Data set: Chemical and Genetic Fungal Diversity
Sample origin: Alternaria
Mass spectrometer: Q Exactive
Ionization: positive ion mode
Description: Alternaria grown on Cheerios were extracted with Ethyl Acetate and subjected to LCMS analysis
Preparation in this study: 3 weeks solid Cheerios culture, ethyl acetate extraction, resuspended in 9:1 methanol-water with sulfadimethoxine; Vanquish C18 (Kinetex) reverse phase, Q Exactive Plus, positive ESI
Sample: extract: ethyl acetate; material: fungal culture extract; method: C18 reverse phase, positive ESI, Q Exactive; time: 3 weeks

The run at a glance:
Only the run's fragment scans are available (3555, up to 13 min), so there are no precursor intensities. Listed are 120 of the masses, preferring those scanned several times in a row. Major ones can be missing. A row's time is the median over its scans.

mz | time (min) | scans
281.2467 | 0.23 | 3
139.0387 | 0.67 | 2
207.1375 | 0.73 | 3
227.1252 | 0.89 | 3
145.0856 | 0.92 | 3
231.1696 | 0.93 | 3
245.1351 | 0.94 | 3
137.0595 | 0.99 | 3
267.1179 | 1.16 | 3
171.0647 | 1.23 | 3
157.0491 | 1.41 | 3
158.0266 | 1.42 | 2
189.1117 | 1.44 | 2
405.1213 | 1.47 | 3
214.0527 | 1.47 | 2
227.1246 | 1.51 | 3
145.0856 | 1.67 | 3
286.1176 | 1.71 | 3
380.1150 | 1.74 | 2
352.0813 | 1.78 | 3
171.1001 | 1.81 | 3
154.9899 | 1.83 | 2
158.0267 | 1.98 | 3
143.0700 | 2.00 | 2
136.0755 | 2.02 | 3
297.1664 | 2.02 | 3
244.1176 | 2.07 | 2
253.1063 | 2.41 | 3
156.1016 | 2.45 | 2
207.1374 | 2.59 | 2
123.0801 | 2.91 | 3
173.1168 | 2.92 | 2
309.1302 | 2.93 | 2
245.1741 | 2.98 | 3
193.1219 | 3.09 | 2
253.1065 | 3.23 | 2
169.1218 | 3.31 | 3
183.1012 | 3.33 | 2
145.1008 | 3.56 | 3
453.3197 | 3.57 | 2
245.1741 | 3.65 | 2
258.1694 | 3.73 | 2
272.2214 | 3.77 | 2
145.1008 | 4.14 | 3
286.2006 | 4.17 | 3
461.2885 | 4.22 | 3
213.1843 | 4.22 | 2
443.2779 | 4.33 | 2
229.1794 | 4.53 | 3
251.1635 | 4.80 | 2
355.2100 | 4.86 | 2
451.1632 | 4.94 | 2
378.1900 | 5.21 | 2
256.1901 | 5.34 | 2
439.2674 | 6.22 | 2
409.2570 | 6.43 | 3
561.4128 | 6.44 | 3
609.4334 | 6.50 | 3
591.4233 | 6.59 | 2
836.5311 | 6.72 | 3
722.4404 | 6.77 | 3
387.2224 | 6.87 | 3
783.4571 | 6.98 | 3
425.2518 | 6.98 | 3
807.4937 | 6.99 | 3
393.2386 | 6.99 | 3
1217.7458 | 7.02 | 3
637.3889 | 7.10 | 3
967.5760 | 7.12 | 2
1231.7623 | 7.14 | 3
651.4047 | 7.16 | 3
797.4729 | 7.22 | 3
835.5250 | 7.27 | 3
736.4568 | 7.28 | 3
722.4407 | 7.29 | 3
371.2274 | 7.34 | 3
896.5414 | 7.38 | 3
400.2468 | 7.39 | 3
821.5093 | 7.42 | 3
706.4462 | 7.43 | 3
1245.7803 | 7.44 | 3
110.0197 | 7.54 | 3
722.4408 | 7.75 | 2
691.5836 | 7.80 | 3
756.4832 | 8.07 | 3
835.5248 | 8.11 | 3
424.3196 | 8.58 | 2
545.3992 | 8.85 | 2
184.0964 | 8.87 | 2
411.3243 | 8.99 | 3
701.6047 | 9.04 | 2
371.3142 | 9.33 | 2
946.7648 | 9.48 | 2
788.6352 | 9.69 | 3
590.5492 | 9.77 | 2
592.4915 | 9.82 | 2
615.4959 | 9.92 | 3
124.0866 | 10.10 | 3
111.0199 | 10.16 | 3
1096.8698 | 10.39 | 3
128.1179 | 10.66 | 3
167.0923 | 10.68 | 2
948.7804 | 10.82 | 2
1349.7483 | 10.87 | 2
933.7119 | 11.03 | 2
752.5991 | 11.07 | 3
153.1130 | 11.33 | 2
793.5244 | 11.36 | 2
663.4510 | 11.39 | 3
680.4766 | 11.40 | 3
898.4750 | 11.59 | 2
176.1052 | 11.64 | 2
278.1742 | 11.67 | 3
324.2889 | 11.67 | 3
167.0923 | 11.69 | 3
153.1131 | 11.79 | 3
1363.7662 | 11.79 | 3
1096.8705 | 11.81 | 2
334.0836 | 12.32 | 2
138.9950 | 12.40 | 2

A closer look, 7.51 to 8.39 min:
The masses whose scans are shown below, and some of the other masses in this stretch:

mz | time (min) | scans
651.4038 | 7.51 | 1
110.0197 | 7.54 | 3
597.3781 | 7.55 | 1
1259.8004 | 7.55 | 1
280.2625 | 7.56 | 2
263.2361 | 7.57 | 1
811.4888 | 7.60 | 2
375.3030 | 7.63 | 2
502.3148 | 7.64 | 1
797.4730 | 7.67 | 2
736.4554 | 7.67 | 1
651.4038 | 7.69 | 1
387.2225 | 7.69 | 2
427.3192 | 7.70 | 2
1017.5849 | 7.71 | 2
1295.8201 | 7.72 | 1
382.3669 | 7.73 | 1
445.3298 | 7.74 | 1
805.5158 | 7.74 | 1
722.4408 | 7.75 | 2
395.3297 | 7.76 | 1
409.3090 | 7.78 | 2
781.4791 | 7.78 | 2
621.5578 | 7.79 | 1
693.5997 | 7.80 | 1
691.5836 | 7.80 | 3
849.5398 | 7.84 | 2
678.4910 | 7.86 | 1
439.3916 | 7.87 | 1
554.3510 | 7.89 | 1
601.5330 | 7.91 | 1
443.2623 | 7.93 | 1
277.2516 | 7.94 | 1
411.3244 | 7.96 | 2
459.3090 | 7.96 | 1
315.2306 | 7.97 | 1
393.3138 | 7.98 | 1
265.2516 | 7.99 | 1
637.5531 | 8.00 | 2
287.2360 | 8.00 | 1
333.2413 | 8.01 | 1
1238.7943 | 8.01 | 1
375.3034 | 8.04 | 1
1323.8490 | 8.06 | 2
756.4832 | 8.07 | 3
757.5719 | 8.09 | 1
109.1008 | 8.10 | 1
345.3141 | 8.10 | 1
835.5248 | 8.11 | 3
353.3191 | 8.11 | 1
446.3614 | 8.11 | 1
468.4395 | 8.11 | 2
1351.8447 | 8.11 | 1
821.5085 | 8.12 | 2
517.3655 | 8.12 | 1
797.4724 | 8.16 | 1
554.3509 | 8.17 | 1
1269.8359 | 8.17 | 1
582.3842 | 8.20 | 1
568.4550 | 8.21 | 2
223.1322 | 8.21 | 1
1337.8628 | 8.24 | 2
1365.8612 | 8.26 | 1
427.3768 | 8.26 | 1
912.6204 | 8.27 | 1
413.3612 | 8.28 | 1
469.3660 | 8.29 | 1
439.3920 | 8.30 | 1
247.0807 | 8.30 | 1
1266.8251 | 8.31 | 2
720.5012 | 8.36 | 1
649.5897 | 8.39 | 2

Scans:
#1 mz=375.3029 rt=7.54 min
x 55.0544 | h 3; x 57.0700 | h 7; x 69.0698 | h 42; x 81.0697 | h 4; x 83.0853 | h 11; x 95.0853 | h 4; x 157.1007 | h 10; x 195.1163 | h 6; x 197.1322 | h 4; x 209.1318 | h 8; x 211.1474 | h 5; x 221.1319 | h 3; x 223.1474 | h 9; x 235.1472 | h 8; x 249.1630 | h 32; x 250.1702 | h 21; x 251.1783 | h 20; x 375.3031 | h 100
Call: Composition C28H39+; not identified further.
Peaks:
55.0544 C4H7+
57.0700 C4H9+
69.0698 C5H9+
81.0697 C6H9+
83.0853 C6H11+
95.0853 C7H11+
157.1007 C12H13+
195.1163 C15H15+
197.1322 C15H17+
209.1318 C16H17+
211.1474 C16H19+
221.1319 C17H17+
223.1474 C17H19+
235.1472 C18H19+
249.1630 C19H21+
250.1702 C19H22+•
251.1783 C19H23+
375.3031 C28H39+ precursor

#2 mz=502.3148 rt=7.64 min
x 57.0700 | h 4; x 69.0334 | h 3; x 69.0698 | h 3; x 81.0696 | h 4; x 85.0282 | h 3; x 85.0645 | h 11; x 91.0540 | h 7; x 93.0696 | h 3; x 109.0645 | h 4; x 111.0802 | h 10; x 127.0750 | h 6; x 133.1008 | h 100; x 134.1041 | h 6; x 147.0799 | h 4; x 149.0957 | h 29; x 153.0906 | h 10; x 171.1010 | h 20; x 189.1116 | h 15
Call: C29H40O6, [M+NH4]+: CCCc1ccc(C2OC(C(O)CO)C3OC(c4ccc(CCC)cc4)OC(CCC)C3O2)cc1 or an isomer (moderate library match).
Peaks:
85.0645 C5H9O+
91.0540 C7H7+
109.0645 C7H9O+
133.1008 C10H13+
147.0799 C10H11O+
149.0957 C10H13O+
153.0906 C9H13O2+
171.1010 C9H15O3+
189.1116 C9H17O4+

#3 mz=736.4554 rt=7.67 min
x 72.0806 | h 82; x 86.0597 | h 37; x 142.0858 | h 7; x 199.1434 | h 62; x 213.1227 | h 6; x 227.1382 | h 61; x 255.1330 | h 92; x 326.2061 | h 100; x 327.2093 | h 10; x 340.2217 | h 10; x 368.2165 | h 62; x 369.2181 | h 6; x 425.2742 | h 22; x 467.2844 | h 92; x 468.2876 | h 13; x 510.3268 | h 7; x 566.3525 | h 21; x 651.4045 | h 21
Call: Low-mass fragments fit 142.0858 C7H12NO2+, 86.0597 C4H8NO+, 72.0806 C4H10N+.

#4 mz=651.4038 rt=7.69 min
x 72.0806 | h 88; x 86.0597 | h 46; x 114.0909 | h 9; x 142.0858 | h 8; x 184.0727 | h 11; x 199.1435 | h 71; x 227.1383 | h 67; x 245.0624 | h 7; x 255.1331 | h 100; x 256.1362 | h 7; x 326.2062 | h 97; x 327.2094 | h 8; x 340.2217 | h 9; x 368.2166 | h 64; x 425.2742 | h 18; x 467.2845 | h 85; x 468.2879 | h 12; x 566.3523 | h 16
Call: Tentative composition C32H55N6O8+.
Peaks:
72.0806 C4H10N+
86.0597 C4H8NO+
114.0909 C6H12NO+
142.0858 C7H12NO2+
199.1435 C10H19N2O2+
227.1383 C11H19N2O3+
245.0624 C6H9N6O5+
255.1331 C12H19N2O4+
326.2062 C16H28N3O4+
340.2217 C17H30N3O4+
368.2166 C18H30N3O5+
425.2742 C21H37N4O5+
467.2845 C23H39N4O6+
566.3523 C28H48N5O7+ loss of C4H7NO

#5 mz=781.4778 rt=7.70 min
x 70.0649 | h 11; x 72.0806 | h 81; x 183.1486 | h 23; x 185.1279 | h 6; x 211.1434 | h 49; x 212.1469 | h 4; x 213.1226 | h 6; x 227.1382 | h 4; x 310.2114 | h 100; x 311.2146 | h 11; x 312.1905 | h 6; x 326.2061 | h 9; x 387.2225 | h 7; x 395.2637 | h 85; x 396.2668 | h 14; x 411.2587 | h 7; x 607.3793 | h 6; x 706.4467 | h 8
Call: Ion C37H65N8O10+, likely [M+H]+ of C37H64N8O10; structure open.
Peaks:
70.0649 C4H8N+
72.0806 C4H10N+
183.1486 C10H19N2O+
185.1279 C9H17N2O2+
211.1434 C11H19N2O2+
213.1226 C10H17N2O3+
227.1382 C11H19N2O3+
310.2114 C16H28N3O3+
312.1905 C15H26N3O4+
326.2061 C16H28N3O4+
607.3793 C30H51N6O7+
706.4467 C35H60N7O8+ loss of C2H5NO2

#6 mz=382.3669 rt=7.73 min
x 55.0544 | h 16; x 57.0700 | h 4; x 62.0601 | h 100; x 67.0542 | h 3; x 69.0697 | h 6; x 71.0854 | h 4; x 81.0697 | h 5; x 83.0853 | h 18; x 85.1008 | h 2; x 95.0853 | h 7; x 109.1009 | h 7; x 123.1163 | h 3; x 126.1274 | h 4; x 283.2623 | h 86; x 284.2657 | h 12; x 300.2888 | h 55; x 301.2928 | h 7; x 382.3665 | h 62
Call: Lipid: NAE 22:1 (C24H47NO2, [M+H]+).
Peaks:
55.0544 C4H7+
62.0601 C2H8NO+
69.0697 C5H9+
81.0697 C6H9+
83.0853 C6H11+
95.0853 C7H11+
109.1009 C8H13+
126.1274 C8H16N+
283.2623 C18H35O2+ loss of C6H13N
300.2888 C18H38NO2+ loss of C6H10
382.3665 C24H48NO2+ precursor

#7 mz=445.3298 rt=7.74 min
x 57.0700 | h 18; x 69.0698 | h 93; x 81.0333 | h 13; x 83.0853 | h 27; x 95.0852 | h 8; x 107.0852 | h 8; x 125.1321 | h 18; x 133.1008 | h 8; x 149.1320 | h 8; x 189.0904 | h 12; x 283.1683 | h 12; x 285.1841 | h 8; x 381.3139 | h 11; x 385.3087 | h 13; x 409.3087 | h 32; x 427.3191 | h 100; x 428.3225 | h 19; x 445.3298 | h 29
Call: Composition C28H45O4+; not identified further.
Peaks:
57.0700 C4H9+
69.0698 C5H9+
81.0333 C5H5O+
83.0853 C6H11+
95.0852 C7H11+
107.0852 C8H11+
125.1321 C9H17+
133.1008 C10H13+
149.1320 C11H17+
189.0904 C12H13O2+
285.1841 C19H25O2+
381.3139 C27H41O+ loss of CH2O2 + H2O
385.3087 C26H41O2+ loss of C2H4O2
409.3087 C28H41O2+ loss of 2 H2O
427.3191 C28H43O3+ loss of H2O
445.3298 C28H45O4+ precursor

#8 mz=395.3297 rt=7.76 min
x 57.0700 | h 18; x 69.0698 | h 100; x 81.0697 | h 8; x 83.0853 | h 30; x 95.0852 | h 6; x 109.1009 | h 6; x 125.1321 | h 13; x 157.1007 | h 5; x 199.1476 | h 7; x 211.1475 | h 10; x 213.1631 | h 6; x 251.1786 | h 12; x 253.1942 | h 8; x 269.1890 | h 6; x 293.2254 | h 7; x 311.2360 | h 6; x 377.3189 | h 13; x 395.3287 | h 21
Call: Composition C28H43O+; not identified further. Likely class: Steroids and steroid derivatives.
Peaks:
57.0700 C4H9+
69.0698 C5H9+
81.0697 C6H9+
83.0853 C6H11+
95.0852 C7H11+
109.1009 C8H13+
125.1321 C9H17+
157.1007 C12H13+
199.1476 C15H19+
211.1475 C16H19+
213.1631 C16H21+
251.1786 C19H23+
253.1942 C19H25+
269.1890 C19H25O+
293.2254 C22H29+
311.2360 C22H31O+ loss of C6H12
377.3189 C28H41+ loss of H2O
395.3287 C28H43O+ precursor

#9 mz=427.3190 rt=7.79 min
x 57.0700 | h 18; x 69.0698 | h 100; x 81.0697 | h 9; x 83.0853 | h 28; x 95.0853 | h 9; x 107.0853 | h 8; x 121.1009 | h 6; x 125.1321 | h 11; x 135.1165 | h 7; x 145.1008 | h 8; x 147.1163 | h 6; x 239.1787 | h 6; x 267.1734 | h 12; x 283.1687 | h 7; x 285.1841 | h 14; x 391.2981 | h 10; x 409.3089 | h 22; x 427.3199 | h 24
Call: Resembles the [M+H]+ spectrum of Ergosterol peroxide (CC(C)C(C)C=CC(C)C1CCC2C1(C)CCC1C23C=CC2(CC(O)CCC12C)OO3, m/z 429.3363); the precursor differs by -H2. 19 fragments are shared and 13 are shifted. That gives C28H42O3 ([M+H]+). The link is tentative.
Peaks:
57.0700 C4H9+
69.0698 C5H9+
81.0697 C6H9+
83.0853 C6H11+
95.0853 C7H11+
107.0853 C8H11+
135.1165 C10H15+
145.1008 C11H13+
147.1163 C11H15+
267.1734 C19H23O+
391.2981 C28H39O+ loss of 2 H2O
409.3089 C28H41O2+ loss of H2O
427.3199 C28H43O3+ precursor

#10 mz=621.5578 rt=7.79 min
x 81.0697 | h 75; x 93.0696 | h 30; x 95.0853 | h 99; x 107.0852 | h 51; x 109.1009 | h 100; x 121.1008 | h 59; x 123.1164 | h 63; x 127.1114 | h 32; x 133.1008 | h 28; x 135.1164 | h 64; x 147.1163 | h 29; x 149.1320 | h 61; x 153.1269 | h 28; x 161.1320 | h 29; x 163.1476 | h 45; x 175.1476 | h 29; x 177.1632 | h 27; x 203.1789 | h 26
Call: Ion C43H73O2+; neutral C43H72O2, RDBE 8; structure open.
Peaks:
81.0697 C6H9+
93.0696 C7H9+
95.0853 C7H11+
107.0852 C8H11+
109.1009 C8H13+
123.1164 C9H15+
127.1114 C8H15O+
133.1008 C10H13+
135.1164 C10H15+
147.1163 C11H15+
149.1320 C11H17+
153.1269 C10H17O+
161.1320 C12H17+
163.1476 C12H19+
175.1476 C13H19+
177.1632 C13H21+
203.1789 C15H23+

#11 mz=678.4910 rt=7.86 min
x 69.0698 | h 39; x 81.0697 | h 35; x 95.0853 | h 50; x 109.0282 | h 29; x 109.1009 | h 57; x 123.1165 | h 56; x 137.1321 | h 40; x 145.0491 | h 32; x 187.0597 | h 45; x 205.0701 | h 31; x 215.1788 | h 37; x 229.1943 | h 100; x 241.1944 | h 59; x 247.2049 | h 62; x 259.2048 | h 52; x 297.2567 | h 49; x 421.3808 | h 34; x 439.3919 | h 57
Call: Ranked ion formulas (unconfirmed): C39H68NO8+ 0.81. Assuming C39H68NO8+: fragments: 439.3919 C31H51O+, 421.3808 C31H49+, 297.2567 C22H33+, 259.2048 C18H27O+, 247.2049 C17H27O+, 241.1944 C18H25+, 229.1943 C17H25+, 215.1788 C16H23+, 205.0701 C8H13O6+, 187.0597 C8H11O5+, 145.0491 C6H9O4+, 137.1321 C10H17+, 123.1165 C9H15+, 109.1009 C8H13+, 109.0282 C6H5O2+, 95.0853 C7H11+, 81.0697 C6H9+, 69.0698 C5H9+.

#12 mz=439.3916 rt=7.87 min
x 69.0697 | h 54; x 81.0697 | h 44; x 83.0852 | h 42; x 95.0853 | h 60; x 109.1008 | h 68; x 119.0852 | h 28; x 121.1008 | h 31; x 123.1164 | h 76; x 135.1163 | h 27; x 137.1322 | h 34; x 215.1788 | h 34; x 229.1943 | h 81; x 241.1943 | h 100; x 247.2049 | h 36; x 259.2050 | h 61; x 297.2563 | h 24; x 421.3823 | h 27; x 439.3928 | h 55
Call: Composition C31H51O+; not identified further.
Peaks:
69.0697 C5H9+
81.0697 C6H9+
83.0852 C6H11+
95.0853 C7H11+
109.1008 C8H13+
119.0852 C9H11+
123.1164 C9H15+
135.1163 C10H15+
137.1322 C10H17+
215.1788 C16H23+
229.1943 C17H25+
241.1943 C18H25+
247.2049 C17H27O+
259.2050 C18H27O+
297.2563 C22H33+
421.3823 C31H49+ loss of H2O
439.3928 C31H51O+ precursor

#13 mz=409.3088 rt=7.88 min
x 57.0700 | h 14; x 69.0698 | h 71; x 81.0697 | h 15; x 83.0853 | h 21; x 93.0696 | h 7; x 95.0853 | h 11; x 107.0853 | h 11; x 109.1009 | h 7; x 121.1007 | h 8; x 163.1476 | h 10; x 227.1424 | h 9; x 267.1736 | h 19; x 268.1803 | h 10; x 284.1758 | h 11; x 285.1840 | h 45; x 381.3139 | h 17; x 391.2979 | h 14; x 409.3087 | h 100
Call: Composition C28H41O2+; not identified further.
Peaks:
57.0700 C4H9+
69.0698 C5H9+
81.0697 C6H9+
83.0853 C6H11+
93.0696 C7H9+
95.0853 C7H11+
107.0853 C8H11+
109.1009 C8H13+
163.1476 C12H19+
227.1424 C16H19O+
267.1736 C19H23O+
268.1803 C19H24O+•
284.1758 C19H24O2+•
285.1840 C19H25O2+
381.3139 C27H41O+ loss of CO
391.2979 C28H39O+ loss of H2O
409.3087 C28H41O2+ precursor

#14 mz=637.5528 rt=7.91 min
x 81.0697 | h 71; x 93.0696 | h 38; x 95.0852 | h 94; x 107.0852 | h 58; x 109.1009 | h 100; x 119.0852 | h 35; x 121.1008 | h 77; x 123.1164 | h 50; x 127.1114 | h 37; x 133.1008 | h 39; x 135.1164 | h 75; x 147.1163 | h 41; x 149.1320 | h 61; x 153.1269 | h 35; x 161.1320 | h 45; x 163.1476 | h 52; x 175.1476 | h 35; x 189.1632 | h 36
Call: Best formula C43H72O3 as [M+H]+; not identified further.
Peaks:
81.0697 C6H9+
93.0696 C7H9+
95.0852 C7H11+
107.0852 C8H11+
109.1009 C8H13+
119.0852 C9H11+
123.1164 C9H15+
127.1114 C8H15O+
133.1008 C10H13+
135.1164 C10H15+
147.1163 C11H15+
149.1320 C11H17+
153.1269 C10H17O+
161.1320 C12H17+
163.1476 C12H19+
175.1476 C13H19+
189.1632 C14H21+

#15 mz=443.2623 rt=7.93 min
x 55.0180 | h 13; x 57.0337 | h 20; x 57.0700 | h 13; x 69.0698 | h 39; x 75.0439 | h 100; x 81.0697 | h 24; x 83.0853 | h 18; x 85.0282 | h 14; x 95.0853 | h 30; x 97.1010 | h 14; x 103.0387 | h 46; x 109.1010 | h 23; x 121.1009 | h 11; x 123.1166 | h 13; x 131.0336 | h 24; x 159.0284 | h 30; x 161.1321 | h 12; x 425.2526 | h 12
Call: Tentative composition C23H39O8+.
Peaks:
55.0180 C3H3O+
57.0337 C3H5O+
57.0700 C4H9+
69.0698 C5H9+
75.0439 C3H7O2+
81.0697 C6H9+
83.0853 C6H11+
85.0282 C4H5O2+
95.0853 C7H11+
97.1010 C7H13+
103.0387 C4H7O3+
109.1010 C8H13+
123.1166 C9H15+
131.0336 C5H7O4+
159.0284 C6H7O5+
161.1321 C12H17+
425.2526 C23H37O7+ loss of H2O

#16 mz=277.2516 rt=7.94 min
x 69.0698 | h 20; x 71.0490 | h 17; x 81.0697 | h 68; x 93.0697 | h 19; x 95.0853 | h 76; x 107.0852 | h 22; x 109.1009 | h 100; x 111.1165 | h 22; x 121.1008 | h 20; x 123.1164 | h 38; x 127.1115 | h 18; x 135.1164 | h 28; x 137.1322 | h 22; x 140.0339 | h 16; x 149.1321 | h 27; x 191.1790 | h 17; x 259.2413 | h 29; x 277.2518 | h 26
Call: Composition C19H33O+; not identified further.
Peaks:
69.0698 C5H9+
71.0490 C4H7O+
81.0697 C6H9+
93.0697 C7H9+
95.0853 C7H11+
107.0852 C8H11+
109.1009 C8H13+
111.1165 C8H15+
123.1164 C9H15+
127.1115 C8H15O+
135.1164 C10H15+
137.1322 C10H17+
149.1321 C11H17+
191.1790 C14H23+ loss of C5H10O
259.2413 C19H31+ loss of H2O
277.2518 C19H33O+ precursor

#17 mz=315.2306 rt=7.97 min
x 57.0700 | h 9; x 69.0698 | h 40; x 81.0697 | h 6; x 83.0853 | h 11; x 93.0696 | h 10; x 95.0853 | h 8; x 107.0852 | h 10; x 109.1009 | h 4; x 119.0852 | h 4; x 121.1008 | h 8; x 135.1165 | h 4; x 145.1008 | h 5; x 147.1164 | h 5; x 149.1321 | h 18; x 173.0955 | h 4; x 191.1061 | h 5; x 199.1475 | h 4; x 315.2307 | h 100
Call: Composition C21H31O2+; not identified further.
Peaks:
57.0700 C4H9+
69.0698 C5H9+
81.0697 C6H9+
83.0853 C6H11+
93.0696 C7H9+
95.0853 C7H11+
107.0852 C8H11+
109.1009 C8H13+
119.0852 C9H11+
135.1165 C10H15+
145.1008 C11H13+
147.1164 C11H15+
149.1321 C11H17+
173.0955 C12H13O+
191.1061 C12H15O2+
199.1475 C15H19+
315.2307 C21H31O2+ precursor

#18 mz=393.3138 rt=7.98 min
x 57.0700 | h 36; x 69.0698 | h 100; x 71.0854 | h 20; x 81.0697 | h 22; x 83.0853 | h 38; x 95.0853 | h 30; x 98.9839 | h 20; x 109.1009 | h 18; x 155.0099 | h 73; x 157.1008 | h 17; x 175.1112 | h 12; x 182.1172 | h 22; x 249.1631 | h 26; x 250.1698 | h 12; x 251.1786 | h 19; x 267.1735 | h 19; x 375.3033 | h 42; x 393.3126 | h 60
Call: Composition C28H41O+; not identified further.
Peaks:
57.0700 C4H9+
69.0698 C5H9+
71.0854 C5H11+
81.0697 C6H9+
83.0853 C6H11+
95.0853 C7H11+
109.1009 C8H13+
157.1008 C12H13+
175.1112 C12H15O+
249.1631 C19H21+
250.1698 C19H22+•
251.1786 C19H23+
267.1735 C19H23O+
375.3033 C28H39+ loss of H2O
393.3126 C28H41O+ precursor

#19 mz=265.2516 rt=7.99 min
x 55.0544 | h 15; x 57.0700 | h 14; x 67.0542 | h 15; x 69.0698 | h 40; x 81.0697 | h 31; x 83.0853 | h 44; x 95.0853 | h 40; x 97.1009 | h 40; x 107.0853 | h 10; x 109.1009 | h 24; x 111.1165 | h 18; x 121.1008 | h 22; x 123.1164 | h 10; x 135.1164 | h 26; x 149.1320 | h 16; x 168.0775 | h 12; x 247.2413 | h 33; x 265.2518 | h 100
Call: Composition C18H33O+; not identified further.
Peaks:
55.0544 C4H7+
57.0700 C4H9+
67.0542 C5H7+
69.0698 C5H9+
81.0697 C6H9+
83.0853 C6H11+
95.0853 C7H11+
97.1009 C7H13+
107.0853 C8H11+
109.1009 C8H13+
111.1165 C8H15+
123.1164 C9H15+
135.1164 C10H15+
149.1320 C11H17+
247.2413 C18H31+ loss of H2O
265.2518 C18H33O+ precursor

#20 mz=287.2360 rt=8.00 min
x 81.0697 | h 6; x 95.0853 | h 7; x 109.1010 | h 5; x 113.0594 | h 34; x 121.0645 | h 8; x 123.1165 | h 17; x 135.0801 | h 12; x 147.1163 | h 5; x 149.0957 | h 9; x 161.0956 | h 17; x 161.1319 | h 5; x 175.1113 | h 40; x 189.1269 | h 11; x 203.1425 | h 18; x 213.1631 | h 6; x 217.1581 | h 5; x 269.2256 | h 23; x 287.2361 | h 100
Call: Composition C20H31O+; not identified further.
Peaks:
81.0697 C6H9+
95.0853 C7H11+
109.1010 C8H13+
121.0645 C8H9O+
123.1165 C9H15+
135.0801 C9H11O+
147.1163 C11H15+
149.0957 C10H13O+
161.0956 C11H13O+
161.1319 C12H17+
175.1113 C12H15O+
189.1269 C13H17O+ loss of C7H14
203.1425 C14H19O+ loss of C6H12
213.1631 C16H21+ loss of C4H10O
217.1581 C15H21O+ loss of C5H10
269.2256 C20H29+ loss of H2O
287.2361 C20H31O+ precursor

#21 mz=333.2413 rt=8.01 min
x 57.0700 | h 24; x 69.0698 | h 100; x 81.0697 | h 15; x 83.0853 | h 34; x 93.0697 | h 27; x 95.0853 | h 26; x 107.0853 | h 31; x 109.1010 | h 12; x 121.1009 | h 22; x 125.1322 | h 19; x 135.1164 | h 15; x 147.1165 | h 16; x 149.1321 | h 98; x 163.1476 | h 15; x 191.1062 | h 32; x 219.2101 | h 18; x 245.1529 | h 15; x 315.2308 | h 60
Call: Ion C21H33O3+, likely [M+H]+ of C21H32O3; structure open. Likely class: Prenol lipids.
Peaks:
57.0700 C4H9+
69.0698 C5H9+
81.0697 C6H9+
83.0853 C6H11+
93.0697 C7H9+
95.0853 C7H11+
107.0853 C8H11+
109.1010 C8H13+
125.1322 C9H17+
135.1164 C10H15+
147.1165 C11H15+
149.1321 C11H17+
163.1476 C12H19+
191.1062 C12H15O2+
219.2101 C16H27+
245.1529 C16H21O2+ loss of C5H12O
315.2308 C21H31O2+ loss of H2O
Chance of each structure for C21H32O3 [M+H]+:
33% Demethylincisterol A3, CC(C)C(C)C=CC(C)C1CCC2C3=CC(=O)OC3(O)CCC21C
12% Camphosterol A, CC(C=CC(C)C1CCC2C3=CC(=O)OC3CCC21C)C(C)CO
5% Fusariumin C, CCC(C)C(C)C=CC(C)C1CCC2=C(C(=O)O)C(=O)CCC21C
5% Fusosteride A, CC(C)C(C)C=CC(C)C1CCC2=C(CC(=O)O)C(=O)CCC21C
45% other

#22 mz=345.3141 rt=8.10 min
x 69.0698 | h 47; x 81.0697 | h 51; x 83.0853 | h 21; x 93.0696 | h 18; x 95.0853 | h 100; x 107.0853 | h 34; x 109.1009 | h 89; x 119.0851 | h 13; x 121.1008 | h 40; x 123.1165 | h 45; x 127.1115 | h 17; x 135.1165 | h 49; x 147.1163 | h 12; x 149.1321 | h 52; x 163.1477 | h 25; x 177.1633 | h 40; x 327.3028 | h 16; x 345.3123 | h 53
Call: Composition C24H41O+; not identified further.
Peaks:
69.0698 C5H9+
81.0697 C6H9+
83.0853 C6H11+
93.0696 C7H9+
95.0853 C7H11+
107.0853 C8H11+
109.1009 C8H13+
119.0851 C9H11+
123.1165 C9H15+
127.1115 C8H15O+
135.1165 C10H15+
147.1163 C11H15+
149.1321 C11H17+
163.1477 C12H19+
177.1633 C13H21+
327.3028 C24H39+ loss of H2O
345.3123 C24H41O+ precursor

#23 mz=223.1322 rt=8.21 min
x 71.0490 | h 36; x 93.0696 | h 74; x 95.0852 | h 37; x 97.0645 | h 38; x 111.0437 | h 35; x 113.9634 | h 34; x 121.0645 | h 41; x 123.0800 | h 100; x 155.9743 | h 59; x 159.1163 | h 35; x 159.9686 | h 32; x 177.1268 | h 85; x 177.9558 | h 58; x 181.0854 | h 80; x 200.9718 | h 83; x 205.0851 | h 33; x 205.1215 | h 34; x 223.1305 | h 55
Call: Losses from the precursor: H2O to 205.1215, C3H6 to 181.0854, CH2O2 to 177.1268, CH2O2 + H2O to 159.1163. Low-mass fragments fit 159.1163 C12H15+, 123.0800 C8H11O+, 121.0645 C8H9O+, 111.0437 C6H7O2+, 97.0645 C6H9O+, 95.0852 C7H11+, 93.0696 C7H9+, 71.0490 C4H7O+.

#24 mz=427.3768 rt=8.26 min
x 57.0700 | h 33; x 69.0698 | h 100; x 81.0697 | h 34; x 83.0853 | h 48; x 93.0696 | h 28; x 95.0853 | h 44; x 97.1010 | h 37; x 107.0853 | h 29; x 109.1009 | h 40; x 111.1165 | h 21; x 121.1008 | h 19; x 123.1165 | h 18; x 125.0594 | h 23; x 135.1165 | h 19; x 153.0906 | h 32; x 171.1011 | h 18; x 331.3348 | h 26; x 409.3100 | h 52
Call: Ion C26H51O4+, likely [M+H]+ of C26H50O4; structure open.
Peaks:
57.0700 C4H9+
69.0698 C5H9+
81.0697 C6H9+
83.0853 C6H11+
93.0696 C7H9+
95.0853 C7H11+
97.1010 C7H13+
107.0853 C8H11+
109.1009 C8H13+
111.1165 C8H15+
123.1165 C9H15+
125.0594 C7H9O2+
135.1165 C10H15+
153.0906 C9H13O2+
171.1011 C9H15O3+
331.3348 C24H43+

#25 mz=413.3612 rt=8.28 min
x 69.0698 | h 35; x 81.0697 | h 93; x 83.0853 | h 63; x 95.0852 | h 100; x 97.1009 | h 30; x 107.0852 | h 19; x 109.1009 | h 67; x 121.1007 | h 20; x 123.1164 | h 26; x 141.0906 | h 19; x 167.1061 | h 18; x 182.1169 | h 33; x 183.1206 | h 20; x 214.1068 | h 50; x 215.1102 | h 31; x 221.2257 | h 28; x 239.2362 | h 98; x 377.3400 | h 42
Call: Ion C25H49O4+, likely [M+H]+ of C25H48O4; structure open.
Peaks:
69.0698 C5H9+
81.0697 C6H9+
83.0853 C6H11+
95.0852 C7H11+
97.1009 C7H13+
107.0852 C8H11+
109.1009 C8H13+
123.1164 C9H15+
141.0906 C8H13O2+
167.1061 C10H15O2+
221.2257 C16H29+
239.2362 C16H31O+
377.3400 C25H45O2+ loss of 2 H2O

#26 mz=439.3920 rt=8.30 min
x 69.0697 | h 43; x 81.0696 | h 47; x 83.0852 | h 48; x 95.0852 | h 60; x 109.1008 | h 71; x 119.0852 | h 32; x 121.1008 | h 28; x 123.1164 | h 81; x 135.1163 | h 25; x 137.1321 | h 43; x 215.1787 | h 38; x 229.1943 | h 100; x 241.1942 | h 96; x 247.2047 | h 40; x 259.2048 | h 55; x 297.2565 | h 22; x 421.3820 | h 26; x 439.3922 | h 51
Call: Composition C31H51O+; not identified further.
Peaks:
69.0697 C5H9+
81.0696 C6H9+
83.0852 C6H11+
95.0852 C7H11+
109.1008 C8H13+
119.0852 C9H11+
123.1164 C9H15+
135.1163 C10H15+
137.1321 C10H17+
215.1787 C16H23+
229.1943 C17H25+
241.1942 C18H25+
247.2047 C17H27O+
259.2048 C18H27O+
297.2565 C22H33+
421.3820 C31H49+ loss of H2O
439.3922 C31H51O+ precursor

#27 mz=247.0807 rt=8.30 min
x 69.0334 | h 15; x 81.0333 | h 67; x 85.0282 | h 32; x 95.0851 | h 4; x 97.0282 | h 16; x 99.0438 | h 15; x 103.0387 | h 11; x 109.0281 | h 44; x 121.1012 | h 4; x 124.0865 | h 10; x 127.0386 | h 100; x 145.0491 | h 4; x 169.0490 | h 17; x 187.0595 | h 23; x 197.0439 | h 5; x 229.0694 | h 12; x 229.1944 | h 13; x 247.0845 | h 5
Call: Composition C10H15O7+; not identified further.
Peaks:
69.0334 C4H5O+
81.0333 C5H5O+
85.0282 C4H5O2+
95.0851 C7H11+
97.0282 C5H5O2+
99.0438 C5H7O2+
103.0387 C4H7O3+
109.0281 C6H5O2+
127.0386 C6H7O3+
145.0491 C6H9O4+
169.0490 C8H9O4+ loss of C2H6O3
187.0595 C8H11O5+ loss of C2H4O2
197.0439 C9H9O5+
229.0694 C10H13O6+ loss of H2O

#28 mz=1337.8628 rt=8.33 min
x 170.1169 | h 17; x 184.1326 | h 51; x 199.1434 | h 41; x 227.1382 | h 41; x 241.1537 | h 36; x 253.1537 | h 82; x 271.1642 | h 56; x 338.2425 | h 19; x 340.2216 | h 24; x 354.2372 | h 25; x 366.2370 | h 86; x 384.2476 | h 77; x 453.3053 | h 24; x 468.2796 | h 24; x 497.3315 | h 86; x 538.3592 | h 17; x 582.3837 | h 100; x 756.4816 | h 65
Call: Not annotated.

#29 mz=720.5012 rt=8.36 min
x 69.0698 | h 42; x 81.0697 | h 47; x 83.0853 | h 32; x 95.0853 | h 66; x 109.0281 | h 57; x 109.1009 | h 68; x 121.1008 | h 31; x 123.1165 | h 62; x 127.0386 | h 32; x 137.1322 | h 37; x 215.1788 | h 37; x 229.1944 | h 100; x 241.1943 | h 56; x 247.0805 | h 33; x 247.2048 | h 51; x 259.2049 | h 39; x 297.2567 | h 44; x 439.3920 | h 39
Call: Ranked ion formulas (unconfirmed): C41H70NO9+ 0.71. Top candidate: [M+H]+ of C41H69NO9. Assuming C41H70NO9+: fragments: 439.3920 C31H51O+, 297.2567 C22H33+, 259.2049 C18H27O+, 247.2048 C17H27O+, 247.0805 C10H15O7+, 241.1943 C18H25+, 229.1944 C17H25+, 215.1788 C16H23+, 137.1322 C10H17+, 127.0386 C6H7O3+, 123.1165 C9H15+, 109.1009 C8H13+, 109.0281 C6H5O2+, 95.0853 C7H11+, 83.0853 C6H11+, 81.0697 C6H9+, 69.0698 C5H9+. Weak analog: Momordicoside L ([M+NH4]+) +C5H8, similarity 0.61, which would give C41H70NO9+.

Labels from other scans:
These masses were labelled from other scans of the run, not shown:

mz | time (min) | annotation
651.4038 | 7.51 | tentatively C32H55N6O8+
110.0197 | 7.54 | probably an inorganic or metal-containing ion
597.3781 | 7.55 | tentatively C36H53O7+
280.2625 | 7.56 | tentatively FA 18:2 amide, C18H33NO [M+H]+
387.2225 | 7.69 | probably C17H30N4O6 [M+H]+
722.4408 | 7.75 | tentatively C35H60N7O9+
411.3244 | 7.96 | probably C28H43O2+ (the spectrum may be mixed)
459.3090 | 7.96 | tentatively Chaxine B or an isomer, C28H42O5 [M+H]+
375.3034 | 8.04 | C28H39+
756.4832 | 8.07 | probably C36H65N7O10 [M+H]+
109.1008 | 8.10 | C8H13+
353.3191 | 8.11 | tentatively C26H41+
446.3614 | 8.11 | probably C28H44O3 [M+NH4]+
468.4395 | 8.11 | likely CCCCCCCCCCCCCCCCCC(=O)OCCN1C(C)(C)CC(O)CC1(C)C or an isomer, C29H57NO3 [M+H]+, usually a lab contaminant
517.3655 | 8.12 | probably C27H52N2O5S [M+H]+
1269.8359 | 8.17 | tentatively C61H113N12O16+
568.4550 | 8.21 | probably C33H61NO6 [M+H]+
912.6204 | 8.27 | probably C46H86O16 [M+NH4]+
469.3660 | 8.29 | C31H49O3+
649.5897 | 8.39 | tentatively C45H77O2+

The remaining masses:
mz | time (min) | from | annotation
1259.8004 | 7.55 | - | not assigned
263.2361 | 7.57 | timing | probably [M+H-NH3]+ of the molecule that gives 280.2625 (tentatively FA 18:2 amide)
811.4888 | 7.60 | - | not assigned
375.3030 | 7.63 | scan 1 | C28H39+
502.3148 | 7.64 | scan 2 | tentatively CCCc1ccc(C2OC(C(O)CO)C3OC(c4ccc(CCC)cc4)OC(CCC)C3O2)cc1 or an isomer, C29H40O6 [M+NH4]+
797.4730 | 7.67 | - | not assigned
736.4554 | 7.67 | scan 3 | not assigned
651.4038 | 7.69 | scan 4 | tentatively C32H55N6O8+
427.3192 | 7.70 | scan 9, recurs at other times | probably C28H42O3 [M+H]+ (perhaps background, or a peak's tail)
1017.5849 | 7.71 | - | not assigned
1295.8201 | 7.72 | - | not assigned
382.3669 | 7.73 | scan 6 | NAE 22:1, C24H47NO2 [M+H]+
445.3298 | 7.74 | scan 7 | C28H45O4+
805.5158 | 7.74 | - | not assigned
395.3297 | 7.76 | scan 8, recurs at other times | C28H43O+ (perhaps background, or a peak's tail)
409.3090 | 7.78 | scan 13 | C28H41O2+
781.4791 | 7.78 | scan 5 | probably C37H64N8O10 [M+H]+
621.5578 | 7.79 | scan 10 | C43H73O2+
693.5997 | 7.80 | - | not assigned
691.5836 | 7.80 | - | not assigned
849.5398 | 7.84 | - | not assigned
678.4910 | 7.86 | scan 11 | not assigned
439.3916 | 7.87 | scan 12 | C31H51O+
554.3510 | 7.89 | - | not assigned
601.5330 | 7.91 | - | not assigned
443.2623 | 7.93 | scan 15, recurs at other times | tentatively C23H39O8+ (perhaps background, or a peak's tail)
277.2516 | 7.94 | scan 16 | C19H33O+
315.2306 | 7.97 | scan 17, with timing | probably [M+H-H2O]+ of the molecule that gives 333.2413 (C21H32O3)
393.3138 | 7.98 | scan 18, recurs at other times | C28H41O+ (perhaps background, or a peak's tail)
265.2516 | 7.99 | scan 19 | C18H33O+
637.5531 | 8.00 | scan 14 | probably C43H72O3 [M+H]+
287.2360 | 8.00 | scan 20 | C20H31O+
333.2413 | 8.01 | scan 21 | probably C21H32O3 [M+H]+
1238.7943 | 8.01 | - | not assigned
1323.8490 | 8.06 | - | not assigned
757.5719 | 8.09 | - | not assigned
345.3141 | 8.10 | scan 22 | C24H41O+
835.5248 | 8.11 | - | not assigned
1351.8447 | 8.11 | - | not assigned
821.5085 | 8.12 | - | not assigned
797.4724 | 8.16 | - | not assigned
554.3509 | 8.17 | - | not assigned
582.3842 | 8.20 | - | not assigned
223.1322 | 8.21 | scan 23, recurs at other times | not assigned (perhaps background, or a peak's tail)
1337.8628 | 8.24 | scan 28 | not assigned
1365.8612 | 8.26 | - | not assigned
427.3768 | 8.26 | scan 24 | probably C26H50O4 [M+H]+
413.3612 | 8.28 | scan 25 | probably C25H48O4 [M+H]+
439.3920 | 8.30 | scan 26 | C31H51O+
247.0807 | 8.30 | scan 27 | C10H15O7+
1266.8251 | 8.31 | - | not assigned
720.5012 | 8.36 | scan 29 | not assigned

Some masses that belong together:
- At 7.56 min, 2 masses probably come from one molecule, tentatively FA 18:2 amide (C18H33NO): 280.2625 [M+H]+ and 263.2361 [M+H-NH3]+.
- At 8.01 min, 2 masses probably come from one molecule, C21H32O3: 333.2413 [M+H]+ and 315.2306 [M+H-H2O]+.